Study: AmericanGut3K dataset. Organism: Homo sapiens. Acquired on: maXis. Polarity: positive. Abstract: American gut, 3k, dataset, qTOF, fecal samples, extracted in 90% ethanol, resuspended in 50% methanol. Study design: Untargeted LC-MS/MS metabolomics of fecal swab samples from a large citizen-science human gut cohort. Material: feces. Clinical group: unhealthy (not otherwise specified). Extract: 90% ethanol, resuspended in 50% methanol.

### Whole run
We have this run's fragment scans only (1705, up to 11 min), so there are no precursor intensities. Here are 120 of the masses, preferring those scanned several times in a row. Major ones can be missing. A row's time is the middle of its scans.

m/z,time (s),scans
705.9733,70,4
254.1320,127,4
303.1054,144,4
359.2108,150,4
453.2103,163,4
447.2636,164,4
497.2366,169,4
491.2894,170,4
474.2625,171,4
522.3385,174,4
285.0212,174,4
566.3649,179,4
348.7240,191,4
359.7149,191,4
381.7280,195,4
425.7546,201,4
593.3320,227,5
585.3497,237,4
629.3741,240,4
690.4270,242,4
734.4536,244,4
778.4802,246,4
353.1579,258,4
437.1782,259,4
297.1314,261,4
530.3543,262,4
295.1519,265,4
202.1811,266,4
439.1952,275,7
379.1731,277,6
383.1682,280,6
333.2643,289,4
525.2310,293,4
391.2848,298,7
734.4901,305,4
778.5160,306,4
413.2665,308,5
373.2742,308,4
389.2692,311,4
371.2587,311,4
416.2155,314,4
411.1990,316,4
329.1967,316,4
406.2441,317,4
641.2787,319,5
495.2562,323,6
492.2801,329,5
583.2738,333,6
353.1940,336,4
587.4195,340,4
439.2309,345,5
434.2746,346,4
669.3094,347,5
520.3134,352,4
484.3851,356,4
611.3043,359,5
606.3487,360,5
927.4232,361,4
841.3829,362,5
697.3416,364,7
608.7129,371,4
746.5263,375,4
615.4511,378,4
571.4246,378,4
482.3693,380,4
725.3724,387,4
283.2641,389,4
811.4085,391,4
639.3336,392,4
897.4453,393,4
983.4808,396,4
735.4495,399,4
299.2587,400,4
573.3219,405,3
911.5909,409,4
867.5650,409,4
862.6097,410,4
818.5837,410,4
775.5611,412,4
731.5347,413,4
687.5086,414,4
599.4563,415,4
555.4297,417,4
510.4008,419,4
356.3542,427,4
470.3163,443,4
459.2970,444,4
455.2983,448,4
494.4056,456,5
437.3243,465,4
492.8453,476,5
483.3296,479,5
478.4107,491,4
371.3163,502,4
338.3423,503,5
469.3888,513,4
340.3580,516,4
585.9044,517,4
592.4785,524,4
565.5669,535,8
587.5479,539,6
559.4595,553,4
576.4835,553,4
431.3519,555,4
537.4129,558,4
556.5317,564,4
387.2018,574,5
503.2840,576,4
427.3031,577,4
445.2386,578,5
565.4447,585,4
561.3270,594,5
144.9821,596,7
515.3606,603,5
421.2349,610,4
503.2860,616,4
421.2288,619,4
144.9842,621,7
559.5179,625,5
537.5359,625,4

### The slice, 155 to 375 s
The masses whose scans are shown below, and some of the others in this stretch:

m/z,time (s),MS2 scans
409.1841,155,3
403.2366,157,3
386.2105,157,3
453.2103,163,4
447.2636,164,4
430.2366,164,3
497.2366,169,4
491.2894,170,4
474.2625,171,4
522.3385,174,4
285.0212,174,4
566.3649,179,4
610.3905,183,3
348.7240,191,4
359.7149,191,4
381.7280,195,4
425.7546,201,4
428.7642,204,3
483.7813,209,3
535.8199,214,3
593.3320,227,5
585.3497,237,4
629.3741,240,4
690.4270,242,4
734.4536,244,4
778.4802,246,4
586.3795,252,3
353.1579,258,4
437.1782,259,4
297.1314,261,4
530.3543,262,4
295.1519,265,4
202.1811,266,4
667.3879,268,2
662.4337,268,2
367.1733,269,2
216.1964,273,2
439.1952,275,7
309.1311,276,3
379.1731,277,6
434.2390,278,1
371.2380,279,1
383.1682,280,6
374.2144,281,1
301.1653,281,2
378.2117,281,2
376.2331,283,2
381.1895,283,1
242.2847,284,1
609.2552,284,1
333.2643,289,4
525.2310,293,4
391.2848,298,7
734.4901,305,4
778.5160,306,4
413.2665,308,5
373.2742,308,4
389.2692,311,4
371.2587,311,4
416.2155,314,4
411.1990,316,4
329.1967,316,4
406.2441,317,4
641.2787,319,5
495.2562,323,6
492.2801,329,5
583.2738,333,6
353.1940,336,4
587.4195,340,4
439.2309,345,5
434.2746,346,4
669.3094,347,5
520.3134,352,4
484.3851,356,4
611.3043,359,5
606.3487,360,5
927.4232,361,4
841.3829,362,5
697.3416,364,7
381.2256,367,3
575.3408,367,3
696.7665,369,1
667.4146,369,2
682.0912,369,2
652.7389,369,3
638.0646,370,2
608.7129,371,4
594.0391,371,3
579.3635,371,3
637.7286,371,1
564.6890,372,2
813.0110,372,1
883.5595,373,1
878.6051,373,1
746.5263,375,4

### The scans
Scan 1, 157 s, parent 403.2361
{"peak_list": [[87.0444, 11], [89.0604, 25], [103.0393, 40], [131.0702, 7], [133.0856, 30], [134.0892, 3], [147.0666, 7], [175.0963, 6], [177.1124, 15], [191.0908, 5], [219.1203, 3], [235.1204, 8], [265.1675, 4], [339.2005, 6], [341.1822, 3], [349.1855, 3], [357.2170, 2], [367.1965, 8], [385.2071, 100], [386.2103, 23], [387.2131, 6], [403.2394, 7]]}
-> Probably not a sample metabolite as such: magnesium adduct ion, MgC14H36N4O6Na+. (p = 0.73)

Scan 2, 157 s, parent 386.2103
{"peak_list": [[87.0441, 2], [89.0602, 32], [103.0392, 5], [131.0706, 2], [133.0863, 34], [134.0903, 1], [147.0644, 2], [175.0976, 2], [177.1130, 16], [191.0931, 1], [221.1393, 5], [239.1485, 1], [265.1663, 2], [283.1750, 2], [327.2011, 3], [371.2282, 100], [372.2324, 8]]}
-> Probably not a sample metabolite as such: magnesium adduct ion, MgC13H34N2O9+. This scan alone may not settle the call. (p = 0.73)

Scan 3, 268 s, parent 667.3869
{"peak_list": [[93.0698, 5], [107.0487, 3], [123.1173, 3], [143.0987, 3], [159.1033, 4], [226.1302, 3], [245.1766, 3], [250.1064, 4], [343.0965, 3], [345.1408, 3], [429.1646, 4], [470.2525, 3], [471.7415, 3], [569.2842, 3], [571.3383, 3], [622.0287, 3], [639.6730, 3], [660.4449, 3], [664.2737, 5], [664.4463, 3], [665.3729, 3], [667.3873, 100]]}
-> Tentative composition C30H60NaO14+. This ion alone may not settle the call.

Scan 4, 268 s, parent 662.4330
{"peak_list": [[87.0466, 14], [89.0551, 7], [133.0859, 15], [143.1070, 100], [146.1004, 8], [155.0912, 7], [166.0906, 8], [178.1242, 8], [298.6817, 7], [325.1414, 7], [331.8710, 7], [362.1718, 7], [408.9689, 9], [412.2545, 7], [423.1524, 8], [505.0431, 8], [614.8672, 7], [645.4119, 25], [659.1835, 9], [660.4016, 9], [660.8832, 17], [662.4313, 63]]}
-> Composition C30H64NO14+; not identified further. This scan alone may not settle the call. (p = 0.92).
Annotated peaks: 143.1070 C8H15O2+; 325.1414 C20H21O4+; 412.2545 C18H38NO9+; 662.4313 C30H64NO14+ (precursor)

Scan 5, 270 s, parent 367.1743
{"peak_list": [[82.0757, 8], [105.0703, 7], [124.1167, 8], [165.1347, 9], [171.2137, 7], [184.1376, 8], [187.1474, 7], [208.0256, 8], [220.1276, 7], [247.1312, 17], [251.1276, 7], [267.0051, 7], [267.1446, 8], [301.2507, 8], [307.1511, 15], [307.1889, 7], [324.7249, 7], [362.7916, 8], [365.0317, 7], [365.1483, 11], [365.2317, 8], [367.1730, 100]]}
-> Tentative composition C17H28NaO7+. This scan alone may not settle the call.

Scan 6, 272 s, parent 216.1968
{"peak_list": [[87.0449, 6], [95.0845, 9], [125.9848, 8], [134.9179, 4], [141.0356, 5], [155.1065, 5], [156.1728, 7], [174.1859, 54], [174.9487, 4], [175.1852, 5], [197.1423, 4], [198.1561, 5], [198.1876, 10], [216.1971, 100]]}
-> Precursor loses C2H2O to 174.1859. Ranked ion formulas (unconfirmed): C12H26NO2+ 0.66. Under C12H26NO2+: peaks explained: 174.1859 C10H24NO+, 95.0845 C7H11+, 87.0449 C4H7O2+. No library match.

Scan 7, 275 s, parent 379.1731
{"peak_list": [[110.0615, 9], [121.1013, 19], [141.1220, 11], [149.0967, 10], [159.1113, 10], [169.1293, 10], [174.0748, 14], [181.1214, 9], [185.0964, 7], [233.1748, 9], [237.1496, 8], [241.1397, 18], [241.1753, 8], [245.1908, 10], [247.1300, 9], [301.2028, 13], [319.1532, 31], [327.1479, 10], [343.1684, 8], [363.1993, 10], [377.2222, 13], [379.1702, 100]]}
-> Precursor loses C5H8O4 to 247.1300. Small ions: 149.0967 C10H13O+, 121.1013 C9H13+. No confident formula. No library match.

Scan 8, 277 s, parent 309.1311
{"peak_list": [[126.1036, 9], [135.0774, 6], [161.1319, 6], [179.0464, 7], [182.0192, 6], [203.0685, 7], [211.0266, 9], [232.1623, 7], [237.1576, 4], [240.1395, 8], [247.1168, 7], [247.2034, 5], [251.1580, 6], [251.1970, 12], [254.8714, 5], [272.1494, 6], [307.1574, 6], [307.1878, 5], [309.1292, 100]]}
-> Tentative composition C14H22NaO6+. This scan alone may not settle the call.

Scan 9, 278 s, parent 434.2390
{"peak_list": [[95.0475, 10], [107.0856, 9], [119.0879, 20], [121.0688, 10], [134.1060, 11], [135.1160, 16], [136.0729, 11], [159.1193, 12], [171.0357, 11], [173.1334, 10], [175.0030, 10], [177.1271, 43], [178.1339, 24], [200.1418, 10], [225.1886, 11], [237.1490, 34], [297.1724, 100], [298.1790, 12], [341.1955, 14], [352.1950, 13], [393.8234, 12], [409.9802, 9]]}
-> Tentative composition C20H36NO9+. This scan alone may not settle the call. (p = 0.81).
Annotated peaks: 107.0856 C8H11+; 135.1160 C10H15+; 177.1271 C12H17O+; 178.1339 C12H18O+•; 200.1418 C14H18N+; 237.1490 C14H21O3+ loss of C6H15NO6; 297.1724 C19H23NO2+•; 298.1790 C19H24NO2+; 341.1955 C18H29O6+ loss of C2H7NO3; 352.1950 C15H30NO8+ loss of C5H6O

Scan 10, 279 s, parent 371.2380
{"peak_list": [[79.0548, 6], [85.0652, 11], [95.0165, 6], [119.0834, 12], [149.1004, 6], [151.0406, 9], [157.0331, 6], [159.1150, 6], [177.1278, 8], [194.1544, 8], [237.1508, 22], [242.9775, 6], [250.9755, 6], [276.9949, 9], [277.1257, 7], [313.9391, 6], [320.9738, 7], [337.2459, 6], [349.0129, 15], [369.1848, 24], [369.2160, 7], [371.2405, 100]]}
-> Small ions: 85.0652 C5H9O+, 79.0548 C6H7+. No confident formula. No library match.

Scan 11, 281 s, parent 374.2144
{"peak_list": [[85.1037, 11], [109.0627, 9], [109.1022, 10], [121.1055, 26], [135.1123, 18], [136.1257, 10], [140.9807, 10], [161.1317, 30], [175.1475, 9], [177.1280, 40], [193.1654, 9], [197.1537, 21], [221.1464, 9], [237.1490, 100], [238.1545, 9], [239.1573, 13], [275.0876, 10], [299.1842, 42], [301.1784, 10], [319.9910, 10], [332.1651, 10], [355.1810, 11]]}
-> Tentative composition C18H32NO7+. This scan alone may not settle the call. (p = 0.72).
Annotated peaks: 161.1317 C12H17+; 175.1475 C13H19+ loss of C5H13NO7; 177.1280 C12H17O+ loss of C6H15NO6; 197.1537 C12H21O2+ loss of C6H11NO5; 237.1490 C14H21O3+ loss of C4H11NO4; 299.1842 C16H27O5+ loss of C2H5NO2

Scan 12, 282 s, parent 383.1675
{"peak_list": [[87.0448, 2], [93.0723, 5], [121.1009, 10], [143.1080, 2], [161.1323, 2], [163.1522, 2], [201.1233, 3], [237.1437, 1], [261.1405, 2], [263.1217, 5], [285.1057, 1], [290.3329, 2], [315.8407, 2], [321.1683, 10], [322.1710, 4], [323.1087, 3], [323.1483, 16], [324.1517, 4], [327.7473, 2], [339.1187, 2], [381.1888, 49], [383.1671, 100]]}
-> C17H28NaO8+; most likely C17H28O8 as [M+Na]+. No structure assigned.

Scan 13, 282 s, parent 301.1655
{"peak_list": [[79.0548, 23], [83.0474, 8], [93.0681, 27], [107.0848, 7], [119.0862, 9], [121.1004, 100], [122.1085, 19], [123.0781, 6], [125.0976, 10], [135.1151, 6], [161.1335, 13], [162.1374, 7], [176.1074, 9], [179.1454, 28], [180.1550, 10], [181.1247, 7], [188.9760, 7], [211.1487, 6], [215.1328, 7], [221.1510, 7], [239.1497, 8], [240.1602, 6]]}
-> Composition C15H25O6+; not identified further. This scan alone may not settle the call. (p = 0.90).
Annotated peaks: 79.0548 C6H7+; 107.0848 C8H11+ loss of C7H14O6; 119.0862 C9H11+ loss of C6H14O6; 121.1004 C9H13+ loss of C6H12O6

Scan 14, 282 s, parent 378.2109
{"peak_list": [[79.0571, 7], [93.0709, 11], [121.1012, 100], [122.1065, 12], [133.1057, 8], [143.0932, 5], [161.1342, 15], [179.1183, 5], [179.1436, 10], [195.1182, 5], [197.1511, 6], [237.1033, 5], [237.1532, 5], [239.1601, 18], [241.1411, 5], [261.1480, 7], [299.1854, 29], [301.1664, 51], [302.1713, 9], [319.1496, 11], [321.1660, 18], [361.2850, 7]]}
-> Appears at about the same time as scan 12, and the two masses fit one molecule, C17H28O8, as [M+Na]+ there and [M+NH4]+ here. The ion is then C17H32NO8+.

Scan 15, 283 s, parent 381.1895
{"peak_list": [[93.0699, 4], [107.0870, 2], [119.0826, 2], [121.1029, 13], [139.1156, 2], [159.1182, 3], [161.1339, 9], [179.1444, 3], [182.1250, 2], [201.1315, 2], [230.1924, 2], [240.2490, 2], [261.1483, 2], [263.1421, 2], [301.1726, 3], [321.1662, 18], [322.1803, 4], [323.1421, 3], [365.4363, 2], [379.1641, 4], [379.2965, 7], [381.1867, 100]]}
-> Composition C18H30NaO7+; not identified further. This scan alone may not settle the call.

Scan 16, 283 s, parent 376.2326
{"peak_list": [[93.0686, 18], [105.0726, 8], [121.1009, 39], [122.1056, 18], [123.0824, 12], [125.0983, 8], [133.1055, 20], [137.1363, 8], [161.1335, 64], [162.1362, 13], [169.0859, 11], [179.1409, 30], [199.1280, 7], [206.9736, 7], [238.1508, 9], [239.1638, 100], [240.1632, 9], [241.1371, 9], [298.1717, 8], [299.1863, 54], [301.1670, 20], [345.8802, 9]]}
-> C18H34NO7+; most likely C18H30O7 as [M+NH4]+. No structure assigned. This scan alone may not settle the call. (p = 0.87).
Annotated peaks: 121.1009 C9H13+; 169.0859 C9H13O3+; 239.1638 C14H23O3+ loss of C4H11NO4; 299.1863 C16H27O5+ loss of C2H7NO2

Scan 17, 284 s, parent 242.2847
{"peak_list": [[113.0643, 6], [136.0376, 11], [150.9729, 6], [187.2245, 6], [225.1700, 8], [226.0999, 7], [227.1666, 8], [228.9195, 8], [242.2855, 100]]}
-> Tentative composition C16H36N+.

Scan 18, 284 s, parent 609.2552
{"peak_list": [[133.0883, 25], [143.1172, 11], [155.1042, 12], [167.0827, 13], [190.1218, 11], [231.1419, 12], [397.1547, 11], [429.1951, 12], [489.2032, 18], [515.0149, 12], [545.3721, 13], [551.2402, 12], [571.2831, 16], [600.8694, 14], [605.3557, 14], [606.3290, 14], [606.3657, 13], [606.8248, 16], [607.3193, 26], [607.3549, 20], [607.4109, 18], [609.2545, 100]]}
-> Tentative composition C28H42NaO13+. This scan alone may not settle the call. Much of the strong signal is not assigned to this ion.

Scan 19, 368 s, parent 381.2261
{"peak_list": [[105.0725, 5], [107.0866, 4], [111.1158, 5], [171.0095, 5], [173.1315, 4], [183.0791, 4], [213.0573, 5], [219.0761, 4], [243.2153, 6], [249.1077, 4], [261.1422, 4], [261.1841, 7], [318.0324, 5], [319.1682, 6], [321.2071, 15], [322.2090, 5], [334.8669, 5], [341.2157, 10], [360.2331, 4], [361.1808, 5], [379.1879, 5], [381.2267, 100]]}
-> Tentative composition C19H34NaO6+. This scan alone may not settle the call.

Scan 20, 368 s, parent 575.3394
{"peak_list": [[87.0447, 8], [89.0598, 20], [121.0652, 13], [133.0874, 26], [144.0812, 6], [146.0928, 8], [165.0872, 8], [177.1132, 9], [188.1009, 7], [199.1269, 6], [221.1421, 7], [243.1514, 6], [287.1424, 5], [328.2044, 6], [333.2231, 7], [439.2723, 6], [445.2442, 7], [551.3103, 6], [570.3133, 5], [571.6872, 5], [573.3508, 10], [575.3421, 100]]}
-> Tentative composition C29H51O11+. This scan alone may not settle the call.

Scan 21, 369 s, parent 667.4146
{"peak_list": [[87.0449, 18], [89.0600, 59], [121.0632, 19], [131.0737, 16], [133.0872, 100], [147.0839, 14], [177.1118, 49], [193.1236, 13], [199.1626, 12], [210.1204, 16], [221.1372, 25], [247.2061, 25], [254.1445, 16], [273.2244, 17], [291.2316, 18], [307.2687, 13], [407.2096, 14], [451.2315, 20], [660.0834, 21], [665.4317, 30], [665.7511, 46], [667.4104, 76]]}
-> Small ions: 89.0600 C4H9O2+, 87.0449 C4H7O2+. No confident formula. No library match.

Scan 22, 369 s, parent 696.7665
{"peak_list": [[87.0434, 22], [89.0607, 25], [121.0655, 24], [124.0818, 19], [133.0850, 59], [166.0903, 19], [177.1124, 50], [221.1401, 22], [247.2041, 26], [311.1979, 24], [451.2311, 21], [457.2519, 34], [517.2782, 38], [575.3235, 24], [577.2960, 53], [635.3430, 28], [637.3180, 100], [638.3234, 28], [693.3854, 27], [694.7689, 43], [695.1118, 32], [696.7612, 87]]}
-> Small ions: 121.0655 C8H9O+, 87.0434 C4H7O2+. No confident formula. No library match.

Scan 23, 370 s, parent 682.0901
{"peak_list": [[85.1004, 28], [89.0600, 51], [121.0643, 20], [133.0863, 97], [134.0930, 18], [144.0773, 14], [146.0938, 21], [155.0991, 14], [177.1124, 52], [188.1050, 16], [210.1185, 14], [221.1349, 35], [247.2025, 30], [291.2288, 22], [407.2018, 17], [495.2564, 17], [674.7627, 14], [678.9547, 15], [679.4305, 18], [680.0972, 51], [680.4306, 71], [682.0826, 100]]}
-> Small ions: 89.0600 C4H9O2+, 85.1004 C6H13+. No confident formula. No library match.

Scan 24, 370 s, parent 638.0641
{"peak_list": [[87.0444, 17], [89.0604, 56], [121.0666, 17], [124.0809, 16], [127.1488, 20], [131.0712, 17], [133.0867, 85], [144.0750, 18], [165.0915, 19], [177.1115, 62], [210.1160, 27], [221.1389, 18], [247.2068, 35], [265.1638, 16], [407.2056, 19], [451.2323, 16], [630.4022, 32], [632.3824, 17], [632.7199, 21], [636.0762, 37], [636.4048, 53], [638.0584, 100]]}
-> Small ions: 165.0915 C10H13O2+, 127.1488 C9H19+, 89.0604 C4H9O2+, 87.0444 C4H7O2+. No confident formula. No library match.

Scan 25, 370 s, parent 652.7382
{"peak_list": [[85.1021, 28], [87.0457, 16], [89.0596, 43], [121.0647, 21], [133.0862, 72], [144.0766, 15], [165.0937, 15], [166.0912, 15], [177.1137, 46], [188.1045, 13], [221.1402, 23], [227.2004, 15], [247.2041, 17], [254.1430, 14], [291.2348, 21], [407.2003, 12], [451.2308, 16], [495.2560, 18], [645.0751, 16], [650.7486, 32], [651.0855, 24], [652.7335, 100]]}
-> Small ions: 89.0596 C4H9O2+. No confident formula. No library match.

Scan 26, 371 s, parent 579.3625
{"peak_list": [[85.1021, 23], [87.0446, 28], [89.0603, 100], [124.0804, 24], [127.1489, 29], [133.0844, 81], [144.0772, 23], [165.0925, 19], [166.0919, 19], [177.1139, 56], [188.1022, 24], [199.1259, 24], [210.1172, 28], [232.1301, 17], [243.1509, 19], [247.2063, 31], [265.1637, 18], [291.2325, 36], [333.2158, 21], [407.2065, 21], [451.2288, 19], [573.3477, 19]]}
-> Small ions: 127.1489 C9H19+, 89.0603 C4H9O2+, 87.0446 C4H7O2+. No confident formula. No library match.

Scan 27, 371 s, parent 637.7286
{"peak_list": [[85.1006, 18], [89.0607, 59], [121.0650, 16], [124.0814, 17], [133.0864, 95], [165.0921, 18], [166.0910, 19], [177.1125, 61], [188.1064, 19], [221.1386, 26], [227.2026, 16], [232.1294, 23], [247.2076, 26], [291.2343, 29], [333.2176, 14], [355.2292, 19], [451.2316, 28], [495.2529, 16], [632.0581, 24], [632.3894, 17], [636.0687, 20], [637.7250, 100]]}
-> Small ions: 121.0650 C8H9O+, 85.1006 C6H13+. No confident formula. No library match.

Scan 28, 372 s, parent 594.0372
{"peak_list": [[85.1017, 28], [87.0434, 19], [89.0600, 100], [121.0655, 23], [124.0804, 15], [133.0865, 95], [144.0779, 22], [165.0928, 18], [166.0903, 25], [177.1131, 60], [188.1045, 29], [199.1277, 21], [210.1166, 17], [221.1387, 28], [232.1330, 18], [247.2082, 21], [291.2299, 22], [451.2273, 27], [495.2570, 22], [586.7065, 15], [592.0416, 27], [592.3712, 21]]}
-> Small ions: 121.0655 C8H9O+, 89.0600 C4H9O2+, 87.0434 C4H7O2+, 85.1017 C6H13+. No confident formula. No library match.

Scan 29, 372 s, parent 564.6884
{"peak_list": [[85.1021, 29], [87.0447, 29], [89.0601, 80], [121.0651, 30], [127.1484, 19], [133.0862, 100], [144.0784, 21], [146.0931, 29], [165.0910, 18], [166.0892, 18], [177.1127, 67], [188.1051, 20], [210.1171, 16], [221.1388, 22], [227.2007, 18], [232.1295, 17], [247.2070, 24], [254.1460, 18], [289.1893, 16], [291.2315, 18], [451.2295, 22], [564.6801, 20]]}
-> Small ions: 127.1484 C9H19+, 121.0651 C8H9O+, 89.0601 C4H9O2+, 87.0447 C4H7O2+. No confident formula. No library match.

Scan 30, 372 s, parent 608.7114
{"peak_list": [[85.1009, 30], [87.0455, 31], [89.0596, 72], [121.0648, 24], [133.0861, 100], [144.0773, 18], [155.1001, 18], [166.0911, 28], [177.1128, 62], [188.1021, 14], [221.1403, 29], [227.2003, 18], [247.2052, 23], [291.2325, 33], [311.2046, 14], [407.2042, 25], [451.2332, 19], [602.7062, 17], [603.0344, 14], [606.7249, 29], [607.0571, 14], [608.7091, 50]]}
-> Small ions: 89.0596 C4H9O2+, 85.1009 C6H13+. No confident formula. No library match.

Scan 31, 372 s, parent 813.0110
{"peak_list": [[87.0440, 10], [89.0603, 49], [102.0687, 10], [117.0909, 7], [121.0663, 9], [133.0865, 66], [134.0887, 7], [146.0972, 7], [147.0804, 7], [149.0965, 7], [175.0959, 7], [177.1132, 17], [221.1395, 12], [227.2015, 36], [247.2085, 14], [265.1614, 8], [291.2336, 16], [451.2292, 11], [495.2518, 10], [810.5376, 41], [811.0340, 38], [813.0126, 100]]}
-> Small ions: 149.0965 C10H13O+, 89.0603 C4H9O2+, 87.0440 C4H7O2+. No confident formula. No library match.

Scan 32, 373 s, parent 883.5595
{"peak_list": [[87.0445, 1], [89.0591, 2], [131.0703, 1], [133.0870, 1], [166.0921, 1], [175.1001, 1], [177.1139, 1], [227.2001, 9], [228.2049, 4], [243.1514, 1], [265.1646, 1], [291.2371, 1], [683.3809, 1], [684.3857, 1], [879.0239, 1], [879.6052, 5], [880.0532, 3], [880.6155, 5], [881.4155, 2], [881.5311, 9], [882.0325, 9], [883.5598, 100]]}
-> Tentative composition C42H84NaO17+.

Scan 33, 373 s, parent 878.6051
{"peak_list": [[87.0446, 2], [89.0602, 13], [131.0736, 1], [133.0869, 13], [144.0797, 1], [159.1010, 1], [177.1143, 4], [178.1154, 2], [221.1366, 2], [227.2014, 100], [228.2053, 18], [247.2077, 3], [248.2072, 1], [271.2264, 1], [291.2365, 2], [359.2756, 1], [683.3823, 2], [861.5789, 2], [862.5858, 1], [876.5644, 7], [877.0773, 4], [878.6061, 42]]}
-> Likely CCCCCCCCCCCC(=O)OCCOCCOCCOCCOCCOCCOCCOCCOCCOCCOCCOCCOCCOCCOCCO or a close isomer (C42H84O17, [M+NH4]+). (p = 0.75). Class: Fatty Acyls.
Annotated peaks: 89.0602 C4H9O2+; 227.2014 C14H27O2+; 878.6061 C42H88NO17+ (precursor)

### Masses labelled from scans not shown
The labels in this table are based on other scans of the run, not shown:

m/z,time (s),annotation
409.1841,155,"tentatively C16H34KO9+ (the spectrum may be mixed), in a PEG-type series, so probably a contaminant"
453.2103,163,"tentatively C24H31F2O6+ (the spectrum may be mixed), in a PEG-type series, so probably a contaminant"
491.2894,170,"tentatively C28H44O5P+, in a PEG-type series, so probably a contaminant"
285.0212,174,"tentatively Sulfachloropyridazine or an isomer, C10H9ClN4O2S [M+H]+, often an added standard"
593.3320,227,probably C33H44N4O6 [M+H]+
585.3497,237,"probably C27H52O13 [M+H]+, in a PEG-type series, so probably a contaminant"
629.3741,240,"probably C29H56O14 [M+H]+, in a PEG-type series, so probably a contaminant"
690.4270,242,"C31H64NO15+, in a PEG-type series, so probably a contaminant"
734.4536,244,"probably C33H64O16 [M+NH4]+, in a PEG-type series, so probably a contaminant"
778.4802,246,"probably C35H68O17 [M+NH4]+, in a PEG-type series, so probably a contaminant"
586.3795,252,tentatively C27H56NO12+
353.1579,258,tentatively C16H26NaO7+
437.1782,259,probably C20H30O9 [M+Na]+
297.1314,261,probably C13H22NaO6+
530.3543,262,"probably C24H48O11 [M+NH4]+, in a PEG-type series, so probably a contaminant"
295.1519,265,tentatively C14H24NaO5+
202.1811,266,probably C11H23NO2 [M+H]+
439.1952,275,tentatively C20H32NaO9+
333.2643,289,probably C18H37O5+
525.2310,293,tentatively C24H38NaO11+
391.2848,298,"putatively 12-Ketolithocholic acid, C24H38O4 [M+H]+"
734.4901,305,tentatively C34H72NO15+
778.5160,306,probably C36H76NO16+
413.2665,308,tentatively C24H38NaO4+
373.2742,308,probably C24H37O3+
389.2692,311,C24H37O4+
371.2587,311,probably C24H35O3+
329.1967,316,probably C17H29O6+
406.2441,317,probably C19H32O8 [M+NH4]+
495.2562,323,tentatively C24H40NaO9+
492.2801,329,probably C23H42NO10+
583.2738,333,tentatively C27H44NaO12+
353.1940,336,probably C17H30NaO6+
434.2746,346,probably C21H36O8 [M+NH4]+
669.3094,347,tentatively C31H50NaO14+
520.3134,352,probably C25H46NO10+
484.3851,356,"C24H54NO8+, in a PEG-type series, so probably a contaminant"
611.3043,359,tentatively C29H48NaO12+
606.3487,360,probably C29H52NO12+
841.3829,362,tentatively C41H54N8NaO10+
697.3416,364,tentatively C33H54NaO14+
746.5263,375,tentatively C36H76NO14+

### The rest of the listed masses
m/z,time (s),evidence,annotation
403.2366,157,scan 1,"probably a magnesium adduct ion, in a PEG-type series, so probably a contaminant"
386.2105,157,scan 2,"probably a magnesium adduct ion, in a PEG-type series, so probably a contaminant"
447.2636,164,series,"probably a PEG-type polymer or detergent, in a series 44.026 Da apart in neutral mass"
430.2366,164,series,"probably a PEG-type polymer or detergent, in a series 44.026 Da apart in neutral mass"
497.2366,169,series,"probably a PEG-type polymer or detergent, in a series 44.026 Da apart in neutral mass"
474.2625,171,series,"probably a PEG-type polymer or detergent, in a series 44.026 Da apart in neutral mass"
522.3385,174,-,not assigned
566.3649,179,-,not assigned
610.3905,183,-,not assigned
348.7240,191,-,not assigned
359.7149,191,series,"probably a PEG-type polymer or detergent, in a series 44.026 Da apart in neutral mass"
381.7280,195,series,"probably a PEG-type polymer or detergent, in a series 44.026 Da apart in neutral mass"
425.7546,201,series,"probably a PEG-type polymer or detergent, in a series 44.026 Da apart in neutral mass"
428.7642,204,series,"probably a PEG-type polymer or detergent, in a series 44.026 Da apart in neutral mass"
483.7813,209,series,"probably a PEG-type polymer or detergent, in a series 44.026 Da apart in neutral mass"
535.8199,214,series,"probably a PEG-type polymer or detergent, in a series 44.026 Da apart in neutral mass"
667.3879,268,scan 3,tentatively C30H60NaO14+
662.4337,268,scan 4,probably C30H64NO14+
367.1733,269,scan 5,tentatively C17H28NaO7+
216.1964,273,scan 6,not assigned
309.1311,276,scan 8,tentatively C14H22NaO6+
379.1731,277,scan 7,not assigned
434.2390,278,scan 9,tentatively C20H36NO9+
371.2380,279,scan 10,not assigned
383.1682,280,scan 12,probably C17H28O8 [M+Na]+
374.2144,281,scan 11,tentatively C18H32NO7+
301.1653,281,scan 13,probably C15H25O6+
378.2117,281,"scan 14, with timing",probably [M+NH4]+ of the molecule that gives 383.1682 (C17H28O8)
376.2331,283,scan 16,probably C18H30O7 [M+NH4]+
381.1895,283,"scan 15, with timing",probably [M+Na]+ of the molecule that gives 376.2331 (C18H30O7)
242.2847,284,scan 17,tentatively C16H36N+
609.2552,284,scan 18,tentatively C28H42NaO13+ (the spectrum may be mixed)
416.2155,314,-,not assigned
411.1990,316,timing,probably [M+Na]+ of the molecule that gives 406.2441 (C19H32O8)
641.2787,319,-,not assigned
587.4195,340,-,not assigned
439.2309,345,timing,probably [M+Na]+ of the molecule that gives 434.2746 (C21H36O8)
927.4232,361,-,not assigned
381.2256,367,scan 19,tentatively C19H34NaO6+
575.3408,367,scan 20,tentatively C29H51O11+
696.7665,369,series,"probably a PEG-type polymer or detergent, in a series 44.026 Da apart in neutral mass"
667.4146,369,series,"probably a PEG-type polymer or detergent, in a series 44.026 Da apart in neutral mass"
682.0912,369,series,"probably a PEG-type polymer or detergent, in a series 44.026 Da apart in neutral mass"
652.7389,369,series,"probably a PEG-type polymer or detergent, in a series 44.026 Da apart in neutral mass"
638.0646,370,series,"probably a PEG-type polymer or detergent, in a series 44.026 Da apart in neutral mass"
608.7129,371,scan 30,not assigned
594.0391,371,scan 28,not assigned
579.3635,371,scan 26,not assigned
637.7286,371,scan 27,not assigned
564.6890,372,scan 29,not assigned
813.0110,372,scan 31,not assigned
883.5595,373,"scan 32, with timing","probably [M+Na]+ of the molecule that gives 878.6051 (C42H84O17), usually a lab contaminant"
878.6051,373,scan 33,"likely CCCCCCCCCCCC(=O)OCCOCCOCCOCCOCCOCCOCCOCCOCCOCCOCCOCCOCCOCCOCCO or an isomer, C42H84O17 [M+NH4]+, usually a lab contaminant"

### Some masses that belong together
- At 280 s, 2 masses probably come from one molecule, C17H28O8: 383.1682 [M+Na]+ and 378.2117 [M+NH4]+.
- At 283 s, 2 masses probably come from one molecule, C18H30O7: 376.2331 [M+NH4]+ and 381.1895 [M+Na]+.
- At 317 s, 2 masses probably come from one molecule, C19H32O8: 406.2441 [M+NH4]+ and 411.1990 [M+Na]+.
- At 346 s, 2 masses probably come from one molecule, C21H36O8: 434.2746 [M+NH4]+ and 439.2309 [M+Na]+.
- At 373 s, 2 masses probably come from one molecule, likely CCCCCCCCCCCC(=O)OCCOCCOCCOCCOCCOCCOCCOCCOCCOCCOCCOCCOCCOCCOCCO or an isomer (C42H84O17), usually a lab contaminant: 878.6051 [M+NH4]+ and 883.5595 [M+Na]+.